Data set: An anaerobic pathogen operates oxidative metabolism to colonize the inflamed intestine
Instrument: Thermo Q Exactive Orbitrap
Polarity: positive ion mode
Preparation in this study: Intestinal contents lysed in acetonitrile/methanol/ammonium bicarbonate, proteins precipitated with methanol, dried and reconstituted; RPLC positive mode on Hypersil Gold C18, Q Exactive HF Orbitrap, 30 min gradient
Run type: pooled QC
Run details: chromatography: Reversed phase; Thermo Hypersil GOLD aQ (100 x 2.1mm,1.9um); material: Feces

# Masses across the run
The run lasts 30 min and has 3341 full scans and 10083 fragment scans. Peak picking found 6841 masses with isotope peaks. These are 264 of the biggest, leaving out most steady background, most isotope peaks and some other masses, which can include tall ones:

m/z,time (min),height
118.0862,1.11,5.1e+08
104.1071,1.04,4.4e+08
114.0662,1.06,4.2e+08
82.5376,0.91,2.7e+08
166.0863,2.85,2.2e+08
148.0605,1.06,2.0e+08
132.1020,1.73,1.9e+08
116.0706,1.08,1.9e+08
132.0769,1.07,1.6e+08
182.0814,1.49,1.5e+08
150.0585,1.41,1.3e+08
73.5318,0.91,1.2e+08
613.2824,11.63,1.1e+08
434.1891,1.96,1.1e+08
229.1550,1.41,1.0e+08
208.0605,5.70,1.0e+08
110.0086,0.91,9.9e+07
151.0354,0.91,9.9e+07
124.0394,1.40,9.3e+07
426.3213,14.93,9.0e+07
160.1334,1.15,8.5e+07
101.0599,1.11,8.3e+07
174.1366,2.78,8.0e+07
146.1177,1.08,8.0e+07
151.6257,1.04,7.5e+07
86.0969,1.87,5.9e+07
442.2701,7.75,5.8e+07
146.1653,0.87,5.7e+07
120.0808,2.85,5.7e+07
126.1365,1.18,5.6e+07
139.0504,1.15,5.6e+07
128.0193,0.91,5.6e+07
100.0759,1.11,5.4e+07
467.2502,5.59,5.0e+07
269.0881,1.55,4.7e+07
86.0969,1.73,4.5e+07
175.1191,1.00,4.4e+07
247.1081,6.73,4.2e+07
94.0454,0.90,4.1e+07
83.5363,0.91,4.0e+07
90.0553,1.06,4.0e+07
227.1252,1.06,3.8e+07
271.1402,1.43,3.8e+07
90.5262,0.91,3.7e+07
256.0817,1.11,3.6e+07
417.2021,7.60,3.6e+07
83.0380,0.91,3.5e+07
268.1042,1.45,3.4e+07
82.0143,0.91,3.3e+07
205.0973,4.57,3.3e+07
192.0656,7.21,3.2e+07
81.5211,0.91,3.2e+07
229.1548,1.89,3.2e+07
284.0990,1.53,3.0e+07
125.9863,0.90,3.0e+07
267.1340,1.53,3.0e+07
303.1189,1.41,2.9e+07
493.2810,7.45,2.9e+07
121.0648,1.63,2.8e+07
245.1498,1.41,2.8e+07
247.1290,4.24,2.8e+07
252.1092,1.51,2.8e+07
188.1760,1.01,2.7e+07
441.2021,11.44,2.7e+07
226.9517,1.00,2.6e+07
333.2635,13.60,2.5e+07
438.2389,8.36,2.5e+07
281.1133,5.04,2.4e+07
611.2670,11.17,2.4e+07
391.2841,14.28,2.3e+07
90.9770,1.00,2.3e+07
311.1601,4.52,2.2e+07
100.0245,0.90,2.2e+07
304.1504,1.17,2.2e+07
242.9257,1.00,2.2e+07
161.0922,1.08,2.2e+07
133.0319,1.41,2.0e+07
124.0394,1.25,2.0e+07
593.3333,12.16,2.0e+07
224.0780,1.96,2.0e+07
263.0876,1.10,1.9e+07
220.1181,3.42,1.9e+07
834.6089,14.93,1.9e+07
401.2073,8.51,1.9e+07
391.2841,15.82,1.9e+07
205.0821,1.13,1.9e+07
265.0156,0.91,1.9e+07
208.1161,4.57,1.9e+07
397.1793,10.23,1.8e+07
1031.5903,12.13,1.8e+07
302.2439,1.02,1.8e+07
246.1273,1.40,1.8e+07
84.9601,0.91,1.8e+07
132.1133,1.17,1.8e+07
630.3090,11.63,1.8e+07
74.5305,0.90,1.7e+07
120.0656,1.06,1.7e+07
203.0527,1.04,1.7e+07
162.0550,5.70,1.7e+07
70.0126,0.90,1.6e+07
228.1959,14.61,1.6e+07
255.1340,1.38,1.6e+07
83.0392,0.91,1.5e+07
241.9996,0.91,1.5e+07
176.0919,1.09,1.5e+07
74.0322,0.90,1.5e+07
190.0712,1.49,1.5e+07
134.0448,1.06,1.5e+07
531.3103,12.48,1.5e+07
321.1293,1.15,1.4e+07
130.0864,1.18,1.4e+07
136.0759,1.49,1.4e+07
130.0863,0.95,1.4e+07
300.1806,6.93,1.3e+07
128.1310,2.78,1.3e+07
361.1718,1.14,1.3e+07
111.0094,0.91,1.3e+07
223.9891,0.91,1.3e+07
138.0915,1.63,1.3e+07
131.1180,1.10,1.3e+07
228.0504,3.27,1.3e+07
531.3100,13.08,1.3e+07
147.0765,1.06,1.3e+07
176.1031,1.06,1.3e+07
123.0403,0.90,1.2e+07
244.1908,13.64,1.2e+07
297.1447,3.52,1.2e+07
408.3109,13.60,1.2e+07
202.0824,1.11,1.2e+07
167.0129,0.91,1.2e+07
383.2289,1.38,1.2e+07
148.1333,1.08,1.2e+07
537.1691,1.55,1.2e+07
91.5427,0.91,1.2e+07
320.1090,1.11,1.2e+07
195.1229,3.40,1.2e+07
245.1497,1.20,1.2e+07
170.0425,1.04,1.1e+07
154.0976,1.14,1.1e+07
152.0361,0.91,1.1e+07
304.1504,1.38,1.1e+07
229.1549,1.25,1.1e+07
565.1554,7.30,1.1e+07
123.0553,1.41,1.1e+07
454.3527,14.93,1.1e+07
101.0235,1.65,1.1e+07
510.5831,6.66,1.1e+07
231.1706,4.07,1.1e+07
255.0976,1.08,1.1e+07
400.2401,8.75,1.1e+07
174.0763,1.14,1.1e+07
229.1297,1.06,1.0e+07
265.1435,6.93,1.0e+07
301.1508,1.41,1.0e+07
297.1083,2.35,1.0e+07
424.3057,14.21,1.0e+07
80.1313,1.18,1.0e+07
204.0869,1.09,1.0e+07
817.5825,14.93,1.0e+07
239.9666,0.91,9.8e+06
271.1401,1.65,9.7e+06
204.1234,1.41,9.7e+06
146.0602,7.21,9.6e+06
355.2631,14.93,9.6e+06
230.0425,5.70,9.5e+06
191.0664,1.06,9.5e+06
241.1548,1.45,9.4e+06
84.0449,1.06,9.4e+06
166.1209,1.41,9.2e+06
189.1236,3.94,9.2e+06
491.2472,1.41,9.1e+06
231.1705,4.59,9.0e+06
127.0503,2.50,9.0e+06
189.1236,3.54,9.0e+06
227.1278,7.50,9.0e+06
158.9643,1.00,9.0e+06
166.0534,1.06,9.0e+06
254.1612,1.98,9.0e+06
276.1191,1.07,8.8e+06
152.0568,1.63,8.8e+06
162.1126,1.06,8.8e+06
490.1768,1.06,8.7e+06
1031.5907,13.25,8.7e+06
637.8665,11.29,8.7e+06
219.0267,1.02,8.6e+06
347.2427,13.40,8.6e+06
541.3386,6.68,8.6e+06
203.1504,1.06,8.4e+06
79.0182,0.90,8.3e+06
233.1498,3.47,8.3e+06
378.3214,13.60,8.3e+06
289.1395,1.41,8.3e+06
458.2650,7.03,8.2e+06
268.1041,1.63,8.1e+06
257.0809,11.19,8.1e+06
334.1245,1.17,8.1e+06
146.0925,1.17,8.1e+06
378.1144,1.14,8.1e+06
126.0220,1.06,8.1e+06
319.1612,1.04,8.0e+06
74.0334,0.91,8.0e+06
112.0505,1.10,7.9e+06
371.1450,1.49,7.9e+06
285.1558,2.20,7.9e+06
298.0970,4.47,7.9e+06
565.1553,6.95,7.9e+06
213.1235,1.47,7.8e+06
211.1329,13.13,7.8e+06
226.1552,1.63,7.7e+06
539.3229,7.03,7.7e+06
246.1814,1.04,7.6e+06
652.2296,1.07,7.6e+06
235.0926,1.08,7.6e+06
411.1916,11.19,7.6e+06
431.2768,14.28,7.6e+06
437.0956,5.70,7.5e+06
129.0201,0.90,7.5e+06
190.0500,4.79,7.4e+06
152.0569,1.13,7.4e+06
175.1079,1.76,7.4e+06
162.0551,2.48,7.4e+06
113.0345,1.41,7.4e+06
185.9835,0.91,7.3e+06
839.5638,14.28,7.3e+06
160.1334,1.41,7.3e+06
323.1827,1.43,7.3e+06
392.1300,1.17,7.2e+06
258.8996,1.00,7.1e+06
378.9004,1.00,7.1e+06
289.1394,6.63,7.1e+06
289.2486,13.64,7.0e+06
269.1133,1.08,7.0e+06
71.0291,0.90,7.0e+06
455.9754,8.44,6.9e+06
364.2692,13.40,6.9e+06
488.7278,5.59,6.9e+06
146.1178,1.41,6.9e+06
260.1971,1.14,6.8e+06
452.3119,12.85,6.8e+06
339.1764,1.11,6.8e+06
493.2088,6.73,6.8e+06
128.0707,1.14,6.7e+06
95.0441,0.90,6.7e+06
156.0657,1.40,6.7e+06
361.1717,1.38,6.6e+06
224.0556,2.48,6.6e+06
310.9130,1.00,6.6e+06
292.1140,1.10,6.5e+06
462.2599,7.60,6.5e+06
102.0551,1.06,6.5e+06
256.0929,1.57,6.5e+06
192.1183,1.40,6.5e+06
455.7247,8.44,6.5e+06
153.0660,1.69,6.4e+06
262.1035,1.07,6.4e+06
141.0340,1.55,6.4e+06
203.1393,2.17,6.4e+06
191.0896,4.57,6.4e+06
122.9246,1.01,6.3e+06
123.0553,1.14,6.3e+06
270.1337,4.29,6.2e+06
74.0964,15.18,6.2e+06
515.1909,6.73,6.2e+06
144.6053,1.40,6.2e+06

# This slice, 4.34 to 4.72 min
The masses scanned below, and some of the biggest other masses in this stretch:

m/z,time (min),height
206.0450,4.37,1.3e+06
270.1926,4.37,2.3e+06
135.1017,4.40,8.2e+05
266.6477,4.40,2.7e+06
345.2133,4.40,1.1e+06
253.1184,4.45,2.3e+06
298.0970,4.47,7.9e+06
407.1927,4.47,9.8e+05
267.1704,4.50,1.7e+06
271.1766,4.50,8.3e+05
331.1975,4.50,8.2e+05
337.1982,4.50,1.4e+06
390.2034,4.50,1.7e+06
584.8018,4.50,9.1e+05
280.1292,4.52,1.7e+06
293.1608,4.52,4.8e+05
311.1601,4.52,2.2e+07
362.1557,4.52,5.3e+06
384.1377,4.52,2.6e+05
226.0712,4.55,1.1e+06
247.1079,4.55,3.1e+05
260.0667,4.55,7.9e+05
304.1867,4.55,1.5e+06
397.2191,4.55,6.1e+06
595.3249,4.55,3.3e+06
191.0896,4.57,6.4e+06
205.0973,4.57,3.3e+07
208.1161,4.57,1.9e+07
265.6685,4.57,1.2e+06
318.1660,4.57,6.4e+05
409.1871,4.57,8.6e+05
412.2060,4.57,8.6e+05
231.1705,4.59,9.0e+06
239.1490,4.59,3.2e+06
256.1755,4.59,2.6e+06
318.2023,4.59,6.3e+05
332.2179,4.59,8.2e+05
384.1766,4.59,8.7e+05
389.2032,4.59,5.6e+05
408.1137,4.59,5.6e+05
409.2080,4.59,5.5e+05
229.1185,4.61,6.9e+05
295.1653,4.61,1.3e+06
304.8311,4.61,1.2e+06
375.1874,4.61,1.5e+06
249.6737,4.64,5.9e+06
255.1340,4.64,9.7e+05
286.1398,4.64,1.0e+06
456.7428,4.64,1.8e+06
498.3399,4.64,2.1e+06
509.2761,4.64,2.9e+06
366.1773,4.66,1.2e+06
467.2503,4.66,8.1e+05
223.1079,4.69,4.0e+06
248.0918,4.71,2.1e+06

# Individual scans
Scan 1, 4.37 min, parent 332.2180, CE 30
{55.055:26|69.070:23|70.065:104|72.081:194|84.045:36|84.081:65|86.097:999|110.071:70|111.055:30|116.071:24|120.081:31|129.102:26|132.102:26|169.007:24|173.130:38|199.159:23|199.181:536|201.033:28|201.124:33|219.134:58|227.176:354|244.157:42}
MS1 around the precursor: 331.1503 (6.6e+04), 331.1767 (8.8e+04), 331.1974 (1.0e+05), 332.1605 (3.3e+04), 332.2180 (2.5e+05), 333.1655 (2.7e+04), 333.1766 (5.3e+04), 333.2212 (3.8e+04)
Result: Likely formula C15H29N3O5 ([M+H]+, ion C15H30N3O5+).
Assigned peaks:
  70.065: C4H8N+
  72.081: C4H10N+
  84.081: C5H10N+
  86.097: C5H12N+
  110.071: C5H8N3+
  199.181: C11H23N2O+
  219.134: C9H19N2O4+
  227.176: C12H23N2O2+
Structure candidates for C15H29N3O5 [M+H]+, most likely first:
  0.09 Ile-Ile-Ser, CCC(C)C(N)C(=O)NC(C(=O)NC(CO)C(=O)O)C(C)CC
  0.08 Ile-Leu-Ser, CCC(C)C(N)C(=O)NC(CC(C)C)C(=O)NC(CO)C(=O)O
  0.07 Leu-Ile-Ser, CCC(C)C(NC(=O)C(N)CC(C)C)C(=O)NC(CO)C(=O)O
  0.05 Leu-Leu-Ser, CC(C)CC(N)C(=O)NC(CC(C)C)C(=O)NC(CO)C(=O)O
  0.71 something else

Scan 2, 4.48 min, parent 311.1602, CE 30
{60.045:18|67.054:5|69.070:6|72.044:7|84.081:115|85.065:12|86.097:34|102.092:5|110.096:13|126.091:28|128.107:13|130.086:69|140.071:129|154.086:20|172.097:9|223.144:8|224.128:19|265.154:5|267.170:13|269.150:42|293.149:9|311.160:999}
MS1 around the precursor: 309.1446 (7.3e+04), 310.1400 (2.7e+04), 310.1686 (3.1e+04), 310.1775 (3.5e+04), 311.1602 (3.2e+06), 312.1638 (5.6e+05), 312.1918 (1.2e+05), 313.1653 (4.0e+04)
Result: Likely formula C15H22N2O5 ([M+H]+, ion C15H23N2O5+).
Assigned peaks:
  60.045: C2H6NO+
  67.054: C5H7+
  69.070: C5H9+
  72.044: C3H6NO+
  84.081: C5H10N+
  85.065: C5H9O+
  86.097: C5H12N+
  102.092: C5H12NO+
  110.096: C7H12N+
  126.091: C7H12NO+
  128.107: C7H14NO+
  130.086: C6H12NO2+
  140.071: C7H10NO2+
  154.086: C8H12NO2+
  172.097: C8H14NO3+
  223.144: C12H19N2O2+ (C3H4O3 lost)
  224.128: C12H18NO3+ (C3H5NO2 lost)
  265.154: C14H21N2O3+ (CH2O2 lost)
  267.170: C14H23N2O3+ (CO2 lost)
  269.150: C13H21N2O4+ (C2H2O lost)
  293.149: C15H21N2O4+ (H2O lost)
  311.160: C15H23N2O5+ precursor
Structure candidates for C15H22N2O5 [M+H]+, most likely first:
  0.07 COc1cn(CCCCC(NC(C)=O)C(=O)O)c(C)cc1=O (in silico)
  0.03 CCc1c(O)c(=O)ccn1CCCCC(NC(C)=O)C(=O)O (in silico)
  0.90 something else

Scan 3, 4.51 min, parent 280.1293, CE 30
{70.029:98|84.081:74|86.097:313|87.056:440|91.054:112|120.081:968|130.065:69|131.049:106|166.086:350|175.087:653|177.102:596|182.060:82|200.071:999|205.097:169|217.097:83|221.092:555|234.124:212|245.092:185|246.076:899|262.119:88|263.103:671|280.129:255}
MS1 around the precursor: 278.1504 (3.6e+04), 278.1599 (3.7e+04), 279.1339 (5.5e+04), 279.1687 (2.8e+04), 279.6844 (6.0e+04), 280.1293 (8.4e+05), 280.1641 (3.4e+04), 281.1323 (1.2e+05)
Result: C13H17N3O4, seen as [M+H]+. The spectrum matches asparaginyl-phenylalanine, NC(=O)CC(N)C(=O)NC(Cc1ccccc1)C(=O)O (MSI level 2).
Assigned peaks:
  70.029: C3H4NO+
  84.081: C5H10N+
  86.097: C5H12N+
  87.056: C3H7N2O+
  91.054: C7H7+ benzyl/tropylium
  120.081: C8H10N+ phenylalanine immonium
  130.065: C9H8N+
  131.049: C9H7O+
  166.086: C9H12NO2+ (*NC(Cc1ccccc1)C(=O)O)
  175.087: C10H11N2O+
  177.102: C10H13N2O+
  182.060: C12H8NO+
  200.071: C12H10NO2+
  217.097: C12H13N2O2+ (CH5NO2 lost)
  221.092: C11H13N2O3+ (*C(N)C(=O)NC(Cc1ccccc1)C(=O)O)
  234.124: C12H16N3O2+ (CH2O2 lost)
  245.092: C13H13N2O3+ (H2O + NH3 lost)
  262.119: C13H16N3O3+ (H2O lost)
  263.103: C13H15N2O4+ (NH3 lost)
  280.129: C13H18N3O4+ precursor

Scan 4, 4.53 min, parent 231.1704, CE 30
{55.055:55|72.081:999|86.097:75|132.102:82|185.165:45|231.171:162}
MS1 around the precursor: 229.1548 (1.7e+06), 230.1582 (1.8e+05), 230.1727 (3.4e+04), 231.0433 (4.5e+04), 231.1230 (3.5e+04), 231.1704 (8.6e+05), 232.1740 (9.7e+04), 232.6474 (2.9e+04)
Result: Composition C11H23N2O3+; not identified further. Class: Carboxylic acids and derivatives.
Assigned peaks:
  55.055: C4H7+
  72.081: C4H10N+
  86.097: C5H12N+
  132.102: C6H14NO2+ (C5H9NO lost)
  185.165: C10H21N2O+ (CH2O2 lost)
  231.171: C11H23N2O3+ precursor

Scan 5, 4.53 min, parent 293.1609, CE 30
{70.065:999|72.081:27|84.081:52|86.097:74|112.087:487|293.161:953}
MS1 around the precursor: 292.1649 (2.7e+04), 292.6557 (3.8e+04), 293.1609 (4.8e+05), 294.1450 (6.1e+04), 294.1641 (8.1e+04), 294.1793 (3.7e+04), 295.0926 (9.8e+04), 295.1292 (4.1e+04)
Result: Best ion formula, uncertain: C14H21N4O3+.
Assigned peaks:
  70.065: C4H8N+
  84.081: C5H10N+
  86.097: C5H12N+
  112.087: C5H10N3+
  293.161: C14H21N4O3+ precursor

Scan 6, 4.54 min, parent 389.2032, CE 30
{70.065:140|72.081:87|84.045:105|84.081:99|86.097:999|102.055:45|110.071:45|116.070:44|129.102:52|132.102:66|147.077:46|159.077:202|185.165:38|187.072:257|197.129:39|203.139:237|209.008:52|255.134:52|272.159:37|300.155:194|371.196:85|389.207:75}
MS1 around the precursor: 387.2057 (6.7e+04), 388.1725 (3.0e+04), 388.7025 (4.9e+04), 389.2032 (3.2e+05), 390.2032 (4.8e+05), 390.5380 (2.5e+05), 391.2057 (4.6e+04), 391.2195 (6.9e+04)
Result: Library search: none. Formula: undetermined. Small ions: 159.077 C6H11N2O3+, 132.102 C6H14NO2+, 129.102 C6H13N2O+, 86.097 C5H12N+, 84.081 C5H10N+, 84.045 C4H6NO+, 72.081 C4H10N+, 70.065 C4H8N+. Often a marker: 86.097 (leucine or isoleucine immonium); isomers are possible.

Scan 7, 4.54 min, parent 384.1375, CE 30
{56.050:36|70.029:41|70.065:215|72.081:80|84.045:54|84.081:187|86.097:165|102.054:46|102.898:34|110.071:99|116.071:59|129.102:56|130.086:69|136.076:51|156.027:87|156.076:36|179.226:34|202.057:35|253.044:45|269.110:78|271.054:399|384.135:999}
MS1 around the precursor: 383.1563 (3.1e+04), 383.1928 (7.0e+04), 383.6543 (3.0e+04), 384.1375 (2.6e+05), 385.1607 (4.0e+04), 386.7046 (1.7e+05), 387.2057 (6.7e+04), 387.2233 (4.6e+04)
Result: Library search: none. Formula: undetermined. Small ions: 136.076 C8H10NO+, 130.086 C6H12NO2+, 129.102 C6H13N2O+, 116.071 C5H10NO2+, 110.071 C5H8N3+, 84.081 C5H10N+, 84.045 C4H6NO+, 72.081 C4H10N+, 70.065 C4H8N+, 70.029 C3H4NO+, 56.050 C3H6N+. Often a marker: 110.071 (histidine immonium), 84.081 (lysine or pipecolate immonium), 70.065 (proline immonium); isomers are possible.

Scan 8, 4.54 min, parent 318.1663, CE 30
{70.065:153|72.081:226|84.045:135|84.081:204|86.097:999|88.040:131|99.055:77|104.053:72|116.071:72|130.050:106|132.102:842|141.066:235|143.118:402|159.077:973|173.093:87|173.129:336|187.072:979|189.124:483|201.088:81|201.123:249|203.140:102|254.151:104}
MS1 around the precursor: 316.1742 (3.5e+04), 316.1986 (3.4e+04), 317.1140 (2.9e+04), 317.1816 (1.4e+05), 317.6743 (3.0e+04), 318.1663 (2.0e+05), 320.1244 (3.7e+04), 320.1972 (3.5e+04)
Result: Likely formula C13H23N3O6 ([M+H]+, ion C13H24N3O6+).
Assigned peaks:
  70.065: C4H8N+
  72.081: C4H10N+
  84.045: C4H6NO+
  84.081: C5H10N+
  86.097: C5H12N+
  88.040: C3H6NO2+
  99.055: C4H7N2O+
  116.071: C5H10NO2+
  130.050: C5H8NO3+
  132.102: C6H14NO2+
  141.066: C6H9N2O2+
  143.118: C7H15N2O+
  159.077: C6H11N2O3+
  173.093: C7H13N2O3+
  173.129: C8H17N2O2+
  187.072: C7H11N2O4+
  189.124: C8H17N2O3+
  201.088: C8H13N2O4+
  201.123: C9H17N2O3+
  203.140: C9H19N2O3+
  254.151: C12H20N3O3+ (CH2O2 + H2O lost)

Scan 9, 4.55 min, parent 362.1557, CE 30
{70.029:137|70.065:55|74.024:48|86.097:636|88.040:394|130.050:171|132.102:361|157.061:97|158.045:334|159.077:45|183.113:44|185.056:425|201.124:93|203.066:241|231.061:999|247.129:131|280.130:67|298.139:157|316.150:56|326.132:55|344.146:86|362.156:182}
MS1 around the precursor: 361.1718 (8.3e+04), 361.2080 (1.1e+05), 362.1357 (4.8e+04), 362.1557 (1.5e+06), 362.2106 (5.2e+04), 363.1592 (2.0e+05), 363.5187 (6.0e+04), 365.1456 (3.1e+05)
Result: Likely formula C14H23N3O8 ([M+H]+, ion C14H24N3O8+).
Assigned peaks:
  70.029: C3H4NO+
  70.065: C4H8N+
  74.024: C2H4NO2+
  86.097: C5H12N+
  88.040: C3H6NO2+
  130.050: C5H8NO3+
  132.102: C6H14NO2+
  157.061: C6H9N2O3+
  158.045: C6H8NO4+
  159.077: C6H11N2O3+
  183.113: C9H15N2O2+
  185.056: C7H9N2O4+
  201.124: C9H17N2O3+
  203.066: C7H11N2O5+
  231.061: C8H11N2O6+
  247.129: C10H19N2O5+
  280.130: C13H18N3O4+
  298.139: C13H20N3O5+ (CH2O2 + H2O lost)
  316.150: C13H22N3O6+ (CH2O2 lost)
  344.146: C14H22N3O7+ (H2O lost)
  362.156: C14H24N3O8+ precursor
Structure candidates for C14H23N3O8 [M+H]+, most likely first:
  0.12 Asp-Asp-Ile, CCC(C)C(NC(=O)C(CC(=O)O)NC(=O)C(N)CC(=O)O)C(=O)O
  0.11 Asp-Asp-Leu, CC(C)CC(NC(=O)C(CC(=O)O)NC(=O)C(N)CC(=O)O)C(=O)O
  0.77 something else

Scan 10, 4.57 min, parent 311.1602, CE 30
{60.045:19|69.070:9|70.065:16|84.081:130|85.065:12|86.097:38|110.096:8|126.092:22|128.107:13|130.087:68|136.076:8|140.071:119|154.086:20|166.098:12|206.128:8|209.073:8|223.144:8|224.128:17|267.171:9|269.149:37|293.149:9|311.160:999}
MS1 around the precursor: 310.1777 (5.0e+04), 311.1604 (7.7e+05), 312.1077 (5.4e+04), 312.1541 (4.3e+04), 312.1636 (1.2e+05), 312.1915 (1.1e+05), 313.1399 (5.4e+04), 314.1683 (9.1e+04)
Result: Likely formula C15H22N2O5 ([M+H]+, ion C15H23N2O5+).
Assigned peaks:
  60.045: C2H6NO+
  69.070: C5H9+
  70.065: C4H8N+
  84.081: C5H10N+
  85.065: C5H9O+
  86.097: C5H12N+
  110.096: C7H12N+
  126.092: C7H12NO+
  128.107: C7H14NO+
  130.087: C6H12NO2+
  136.076: C8H10NO+
  140.071: C7H10NO2+
  154.086: C8H12NO2+
  223.144: C12H19N2O2+ (C3H4O3 lost)
  224.128: C12H18NO3+ (C3H5NO2 lost)
  267.171: C14H23N2O3+ (CO2 lost)
  269.149: C13H21N2O4+ (C2H2O lost)
  311.160: C15H23N2O5+ precursor
Structure candidates for C15H22N2O5 [M+H]+, most likely first:
  0.07 COc1cn(CCCCC(NC(C)=O)C(=O)O)c(C)cc1=O (in silico)
  0.03 CCc1c(O)c(=O)ccn1CCCCC(NC(C)=O)C(=O)O (in silico)
  0.90 something else

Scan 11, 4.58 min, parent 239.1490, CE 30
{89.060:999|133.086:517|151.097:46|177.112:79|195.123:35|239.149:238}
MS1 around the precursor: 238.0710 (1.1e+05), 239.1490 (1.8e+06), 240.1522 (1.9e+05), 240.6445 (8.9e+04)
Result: Composition C10H23O6+; not identified further.
Assigned peaks:
  89.060: C4H9O2+
  133.086: C6H13O3+
  151.097: C6H15O4+ (C4H8O2 lost)
  177.112: C8H17O4+ (C2H6O2 lost)
  239.149: C10H23O6+ precursor

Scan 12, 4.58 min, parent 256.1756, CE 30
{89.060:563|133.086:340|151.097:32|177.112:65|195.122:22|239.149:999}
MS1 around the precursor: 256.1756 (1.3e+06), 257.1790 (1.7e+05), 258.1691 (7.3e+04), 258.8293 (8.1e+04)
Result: [M+NH4]+ of C10H22O6: pentaethylene glycol, OCCOCCOCCOCCOCCO.
Assigned peaks:
  89.060: C4H9O2+ (*CCOCCO)
  133.086: C6H13O3+ (*CCOCCOCCO)
  177.112: C8H17O4+ (*CCOCCOCCOCCO)
  239.149: C10H23O6+ (NH3 lost)
Structure candidates for C10H22O6 [M+NH4]+, most likely first:
  0.91 pentaethylene glycol, OCCOCCOCCOCCOCCO
  0.09 something else

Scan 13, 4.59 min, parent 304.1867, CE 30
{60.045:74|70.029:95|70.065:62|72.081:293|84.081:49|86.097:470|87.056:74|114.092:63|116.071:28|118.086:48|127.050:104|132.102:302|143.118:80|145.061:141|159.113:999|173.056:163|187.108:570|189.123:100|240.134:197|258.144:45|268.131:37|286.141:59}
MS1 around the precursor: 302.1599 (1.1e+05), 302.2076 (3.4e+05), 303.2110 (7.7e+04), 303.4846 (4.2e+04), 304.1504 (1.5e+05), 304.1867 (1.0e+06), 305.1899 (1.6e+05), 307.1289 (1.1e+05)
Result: Likely formula C13H25N3O5 ([M+H]+, ion C13H26N3O5+).
Assigned peaks:
  60.045: C2H6NO+
  70.029: C3H4NO+
  70.065: C4H8N+
  72.081: C4H10N+
  84.081: C5H10N+
  86.097: C5H12N+
  87.056: C3H7N2O+
  114.092: C6H12NO+
  118.086: C5H12NO2+
  127.050: C5H7N2O2+
  132.102: C6H14NO2+
  143.118: C7H15N2O+
  145.061: C5H9N2O3+
  159.113: C7H15N2O2+
  173.056: C6H9N2O4+
  187.108: C8H15N2O3+
  189.123: C8H17N2O3+
  240.134: C11H18N3O3+
Structure candidates for C13H25N3O5 [M+H]+, most likely first:
  0.32 Ser-Val-Val, CC(C)C(NC(=O)C(NC(=O)C(N)CO)C(C)C)C(=O)O
  0.68 something else

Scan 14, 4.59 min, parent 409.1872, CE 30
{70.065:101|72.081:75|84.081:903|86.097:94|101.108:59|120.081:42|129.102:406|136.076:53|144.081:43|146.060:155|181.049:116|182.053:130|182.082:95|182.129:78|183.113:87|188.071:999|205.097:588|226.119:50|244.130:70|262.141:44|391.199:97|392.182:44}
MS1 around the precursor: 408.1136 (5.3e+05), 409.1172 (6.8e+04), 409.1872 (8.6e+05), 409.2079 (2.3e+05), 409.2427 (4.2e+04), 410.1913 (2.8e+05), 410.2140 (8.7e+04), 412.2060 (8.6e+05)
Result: Composition C22H25N4O4+; not identified further.
Assigned peaks:
  70.065: C4H8N+
  72.081: C4H10N+
  84.081: C5H10N+
  86.097: C5H12N+
  101.108: C5H13N2+
  120.081: C8H10N+
  129.102: C6H13N2O+
  136.076: C8H10NO+
  144.081: C10H10N+
  146.060: C9H8NO+
  181.049: C9H9O4+
  182.082: C9H12NO3+
  182.129: C9H16N3O+
  183.113: C9H15N2O2+
  188.071: C11H10NO2+
  205.097: C11H13N2O2+
  226.119: C10H16N3O3+
  244.130: C10H18N3O4+

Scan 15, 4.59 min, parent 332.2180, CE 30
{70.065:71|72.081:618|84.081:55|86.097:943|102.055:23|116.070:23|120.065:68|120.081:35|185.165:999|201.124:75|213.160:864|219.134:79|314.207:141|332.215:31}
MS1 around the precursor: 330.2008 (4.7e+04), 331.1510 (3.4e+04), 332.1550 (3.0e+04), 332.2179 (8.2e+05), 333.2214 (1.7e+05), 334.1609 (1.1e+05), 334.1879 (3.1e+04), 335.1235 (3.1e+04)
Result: Likely formula C15H29N3O5 ([M+H]+, ion C15H30N3O5+).
Assigned peaks:
  70.065: C4H8N+
  72.081: C4H10N+
  84.081: C5H10N+
  86.097: C5H12N+
  120.065: C4H10NO3+
  185.165: C10H21N2O+
  201.124: C9H17N2O3+
  213.160: C11H21N2O2+
  219.134: C9H19N2O4+
  314.207: C15H28N3O4+ (H2O lost)
  332.215: C15H30N3O5+ precursor
Structure candidates for C15H29N3O5 [M+H]+, most likely first:
  0.09 Leu-Val-Thr, CC(C)CC(N)C(=O)NC(C(=O)NC(C(=O)O)C(C)O)C(C)C
  0.03 Ile-Val-Thr, CCC(C)C(N)C(=O)NC(C(=O)NC(C(=O)O)C(C)O)C(C)C
  0.88 something else

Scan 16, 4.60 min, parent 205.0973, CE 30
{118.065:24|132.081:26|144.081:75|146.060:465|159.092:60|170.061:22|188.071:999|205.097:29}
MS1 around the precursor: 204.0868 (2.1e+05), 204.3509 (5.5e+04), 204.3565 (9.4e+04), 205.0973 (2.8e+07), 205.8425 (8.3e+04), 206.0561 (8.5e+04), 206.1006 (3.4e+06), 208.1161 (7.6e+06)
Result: Tryptophan, C11H12N2O2, [M+H]+, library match (level 2). SMILES c1cccc2[nH]cc(CC(N)C(=O)O)c12 Alternative with the same formula: O=C(O)CNCc1c[nH]c2ccccc12.
Assigned peaks:
  118.065: C8H8N+ (C3H5NO2 lost)
  132.081: C9H10N+ (C2H3NO2 lost)
  144.081: C10H10N+ (CH3NO2 lost)
  146.060: C9H8NO+ (C2H5NO lost)
  159.092: C10H11N2+ (CH2O2 lost)
  170.061: C11H8NO+ (H2O + NH3 lost)
  188.071: C11H10NO2+ (NH3 lost)
  205.097: C11H13N2O2+ precursor

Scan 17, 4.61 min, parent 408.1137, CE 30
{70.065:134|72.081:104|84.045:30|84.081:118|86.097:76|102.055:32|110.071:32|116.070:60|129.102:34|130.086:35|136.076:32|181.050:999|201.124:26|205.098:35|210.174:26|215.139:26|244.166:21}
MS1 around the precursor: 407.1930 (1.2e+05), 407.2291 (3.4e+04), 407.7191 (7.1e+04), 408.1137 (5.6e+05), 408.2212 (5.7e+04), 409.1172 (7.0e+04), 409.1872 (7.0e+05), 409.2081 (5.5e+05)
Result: Likely formula C15H18O12 ([M+NH4]+, ion C15H22NO12+).
Assigned peaks:
  181.050: C9H9O4+
Structure candidates for C15H18O12 [M+NH4]+, most likely first:
  0.20 COc1cc(C(=O)OC(C(=O)O)C(O)C(O)C(O)C(=O)O)cc(OC)c1O (in silico)
  0.80 something else

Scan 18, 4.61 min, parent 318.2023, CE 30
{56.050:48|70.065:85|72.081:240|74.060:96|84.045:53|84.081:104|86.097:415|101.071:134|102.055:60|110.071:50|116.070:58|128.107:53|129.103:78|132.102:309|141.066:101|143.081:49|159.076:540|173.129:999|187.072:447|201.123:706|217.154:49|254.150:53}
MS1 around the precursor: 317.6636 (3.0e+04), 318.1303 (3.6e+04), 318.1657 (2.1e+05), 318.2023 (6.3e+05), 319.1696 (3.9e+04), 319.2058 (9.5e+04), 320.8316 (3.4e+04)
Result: Likely formula C14H27N3O5 ([M+H]+, ion C14H28N3O5+).
Assigned peaks:
  56.050: C3H6N+
  70.065: C4H8N+
  72.081: C4H10N+
  74.060: C3H8NO+
  84.045: C4H6NO+
  84.081: C5H10N+
  86.097: C5H12N+
  101.071: C4H9N2O+
  102.055: C4H8NO2+
  110.071: C5H8N3+
  116.070: C5H10NO2+
  128.107: C7H14NO+
  129.103: C6H13N2O+
  132.102: C6H14NO2+
  141.066: C6H9N2O2+
  143.081: C6H11N2O2+
  159.076: C6H11N2O3+
  173.129: C8H17N2O2+
  187.072: C7H11N2O4+
  201.123: C9H17N2O3+
  217.154: C10H21N2O3+
  254.150: C12H20N3O3+
Structure candidates for C14H27N3O5 [M+H]+, most likely first:
  0.15 Thr-Val-Val, CC(C)C(NC(=O)C(NC(=O)C(N)C(C)O)C(C)C)C(=O)O
  0.03 Ser-Leu-Val, CC(C)CC(NC(=O)C(N)CO)C(=O)NC(C(=O)O)C(C)C
  0.82 something else

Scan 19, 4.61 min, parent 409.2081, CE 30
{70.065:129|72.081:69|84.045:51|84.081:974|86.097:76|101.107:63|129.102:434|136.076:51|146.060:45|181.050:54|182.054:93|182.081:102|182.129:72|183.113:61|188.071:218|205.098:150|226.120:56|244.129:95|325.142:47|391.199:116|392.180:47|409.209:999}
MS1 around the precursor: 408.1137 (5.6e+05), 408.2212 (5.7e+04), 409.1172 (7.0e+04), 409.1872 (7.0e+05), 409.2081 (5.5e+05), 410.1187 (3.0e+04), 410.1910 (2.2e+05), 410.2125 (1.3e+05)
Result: Likely formula C19H28N4O6 ([M+H]+, ion C19H29N4O6+). The spectrum may be mixed.
Assigned peaks:
  70.065: C4H8N+
  72.081: C4H10N+
  84.045: C4H6NO+
  84.081: C5H10N+
  86.097: C5H12N+
  101.107: C5H13N2+
  129.102: C6H13N2O+
  136.076: C8H10NO+
  146.060: C9H8NO+
  181.050: C9H9O4+
  182.081: C9H12NO3+
  182.129: C9H16N3O+
  183.113: C9H15N2O2+
  188.071: C11H10NO2+
  205.098: C11H13N2O2+
  244.129: C10H18N3O4+
  391.199: C19H27N4O5+ (H2O lost)
  409.209: C19H29N4O6+ precursor
Structure candidates for C19H28N4O6 [M+H]+, most likely first:
  0.21 Lys-Asp-Phe, NCCCCC(N)C(=O)NC(CC(=O)O)C(=O)NC(Cc1ccccc1)C(=O)O
  0.79 something else

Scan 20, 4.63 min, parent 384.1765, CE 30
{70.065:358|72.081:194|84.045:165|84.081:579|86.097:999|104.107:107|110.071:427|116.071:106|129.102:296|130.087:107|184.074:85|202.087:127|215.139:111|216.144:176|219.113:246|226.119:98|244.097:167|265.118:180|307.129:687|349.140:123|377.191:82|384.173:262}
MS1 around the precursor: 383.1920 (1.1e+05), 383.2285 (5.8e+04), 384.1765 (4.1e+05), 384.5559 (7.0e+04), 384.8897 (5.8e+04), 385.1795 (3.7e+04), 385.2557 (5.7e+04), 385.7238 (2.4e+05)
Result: Best ion formula, uncertain: C17H26N3O7+.
Assigned peaks:
  70.065: C4H8N+
  72.081: C4H10N+
  84.045: C4H6NO+
  84.081: C5H10N+
  86.097: C5H12N+
  104.107: C5H14NO+
  110.071: C5H8N3+
  116.071: C5H10NO2+
  129.102: C6H13N2O+
  130.087: C6H12NO2+
  202.087: C12H12NO2+
  215.139: C10H19N2O3+
  219.113: C12H15N2O2+
  226.119: C10H16N3O3+
  244.097: C14H14NO3+
  265.118: C13H17N2O4+
  307.129: C15H19N2O5+ (C2H7NO2 lost)
  349.140: C17H21N2O6+ (H2O + NH3 lost)
  384.173: C17H26N3O7+ precursor

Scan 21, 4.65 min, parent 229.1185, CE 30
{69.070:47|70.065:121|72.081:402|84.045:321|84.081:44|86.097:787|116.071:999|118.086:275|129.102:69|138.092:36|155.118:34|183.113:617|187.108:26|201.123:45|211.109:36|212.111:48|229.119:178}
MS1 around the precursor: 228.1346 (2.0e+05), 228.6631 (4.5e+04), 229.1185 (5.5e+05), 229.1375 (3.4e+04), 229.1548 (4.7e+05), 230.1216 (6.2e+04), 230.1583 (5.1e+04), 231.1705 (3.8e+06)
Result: Composition C10H17N2O4+; not identified further.
Assigned peaks:
  69.070: C5H9+
  70.065: C4H8N+
  72.081: C4H10N+
  84.045: C4H6NO+
  84.081: C5H10N+
  86.097: C5H12N+
  116.071: C5H10NO2+
  118.086: C5H12NO2+
  129.102: C6H13N2O+
  183.113: C9H15N2O2+ (CH2O2 lost)
  201.123: C9H17N2O3+ (CO lost)
  229.119: C10H17N2O4+ precursor

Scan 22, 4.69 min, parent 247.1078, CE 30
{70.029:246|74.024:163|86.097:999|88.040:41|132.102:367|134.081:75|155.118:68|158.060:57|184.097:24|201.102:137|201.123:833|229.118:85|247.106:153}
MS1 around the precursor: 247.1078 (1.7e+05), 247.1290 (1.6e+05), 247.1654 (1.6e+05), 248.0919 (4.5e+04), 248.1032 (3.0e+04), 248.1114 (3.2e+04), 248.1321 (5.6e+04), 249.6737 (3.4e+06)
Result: Best ion formula, uncertain: C13H15N2O3+. The spectrum may be mixed.

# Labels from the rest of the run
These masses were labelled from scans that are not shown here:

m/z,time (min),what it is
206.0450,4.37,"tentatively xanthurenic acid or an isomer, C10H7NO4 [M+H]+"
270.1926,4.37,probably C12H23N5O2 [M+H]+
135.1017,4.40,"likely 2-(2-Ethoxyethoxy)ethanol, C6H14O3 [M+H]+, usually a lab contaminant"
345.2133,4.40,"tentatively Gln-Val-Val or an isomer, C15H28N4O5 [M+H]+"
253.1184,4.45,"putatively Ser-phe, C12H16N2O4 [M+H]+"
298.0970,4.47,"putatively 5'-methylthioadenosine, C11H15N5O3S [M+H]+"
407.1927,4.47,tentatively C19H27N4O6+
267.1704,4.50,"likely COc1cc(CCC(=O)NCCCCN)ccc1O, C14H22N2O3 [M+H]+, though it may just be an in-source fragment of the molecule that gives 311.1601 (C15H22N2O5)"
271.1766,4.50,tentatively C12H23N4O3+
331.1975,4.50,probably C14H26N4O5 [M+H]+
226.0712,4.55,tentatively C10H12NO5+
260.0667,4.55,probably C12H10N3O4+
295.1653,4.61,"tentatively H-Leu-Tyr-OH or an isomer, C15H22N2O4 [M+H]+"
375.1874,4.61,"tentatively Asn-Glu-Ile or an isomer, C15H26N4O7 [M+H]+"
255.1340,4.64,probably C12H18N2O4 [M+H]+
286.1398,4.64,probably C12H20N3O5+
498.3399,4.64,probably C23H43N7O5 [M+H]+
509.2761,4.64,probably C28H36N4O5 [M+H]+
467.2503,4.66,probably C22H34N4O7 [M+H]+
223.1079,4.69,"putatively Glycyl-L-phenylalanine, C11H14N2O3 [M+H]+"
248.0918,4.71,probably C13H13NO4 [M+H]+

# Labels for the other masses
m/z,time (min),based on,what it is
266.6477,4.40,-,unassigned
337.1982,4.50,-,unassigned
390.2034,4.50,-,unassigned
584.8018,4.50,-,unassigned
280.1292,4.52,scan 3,"putatively asparaginyl-phenylalanine, C13H17N3O4 [M+H]+"
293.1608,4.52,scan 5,tentatively C14H21N4O3+
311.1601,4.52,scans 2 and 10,probably C15H22N2O5 [M+H]+
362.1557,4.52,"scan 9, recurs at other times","probably C14H23N3O8 [M+H]+ (perhaps background, or a peak's tail)"
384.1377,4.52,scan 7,unassigned
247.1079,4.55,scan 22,tentatively C13H15N2O3+ (the spectrum may be mixed)
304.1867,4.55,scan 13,probably C13H25N3O5 [M+H]+
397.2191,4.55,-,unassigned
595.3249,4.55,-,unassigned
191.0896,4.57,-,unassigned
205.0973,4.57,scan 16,"putatively Tryptophan or an isomer, C11H12N2O2 [M+H]+"
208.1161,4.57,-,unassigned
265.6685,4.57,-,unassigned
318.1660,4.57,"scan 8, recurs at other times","probably C13H23N3O6 [M+H]+ (perhaps background, or a peak's tail)"
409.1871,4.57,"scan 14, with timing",probably [2M+H]+ of the molecule that gives 205.0973 (putatively Tryptophan or an isomer)
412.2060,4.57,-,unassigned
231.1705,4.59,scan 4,C11H23N2O3+
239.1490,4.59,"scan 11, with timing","probably [M+H]+ of the molecule that gives 256.1755 (pentaethylene glycol), usually a lab contaminant"
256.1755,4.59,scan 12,"pentaethylene glycol, C10H22O6 [M+NH4]+, usually a lab contaminant"
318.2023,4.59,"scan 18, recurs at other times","probably C14H27N3O5 [M+H]+ (perhaps background, or a peak's tail)"
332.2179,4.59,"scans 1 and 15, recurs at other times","probably C15H29N3O5 [M+H]+ (perhaps background, or a peak's tail)"
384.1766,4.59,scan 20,tentatively C17H26N3O7+
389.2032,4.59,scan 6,unassigned
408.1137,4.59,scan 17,probably C15H18O12 [M+NH4]+
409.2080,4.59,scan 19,probably C19H28N4O6 [M+H]+ (the spectrum may be mixed)
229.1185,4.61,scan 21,C10H17N2O4+
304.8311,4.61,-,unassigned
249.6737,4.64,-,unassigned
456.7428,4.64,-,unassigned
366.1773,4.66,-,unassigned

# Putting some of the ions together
- At 4.57 min, 2 masses probably come from one molecule, putatively Tryptophan or an isomer (C11H12N2O2): 205.0973 [M+H]+ and 409.1871 [2M+H]+.
- At 4.59 min, 2 masses probably come from one molecule, pentaethylene glycol (C10H22O6), usually a lab contaminant: 256.1755 [M+NH4]+ and 239.1490 [M+H]+.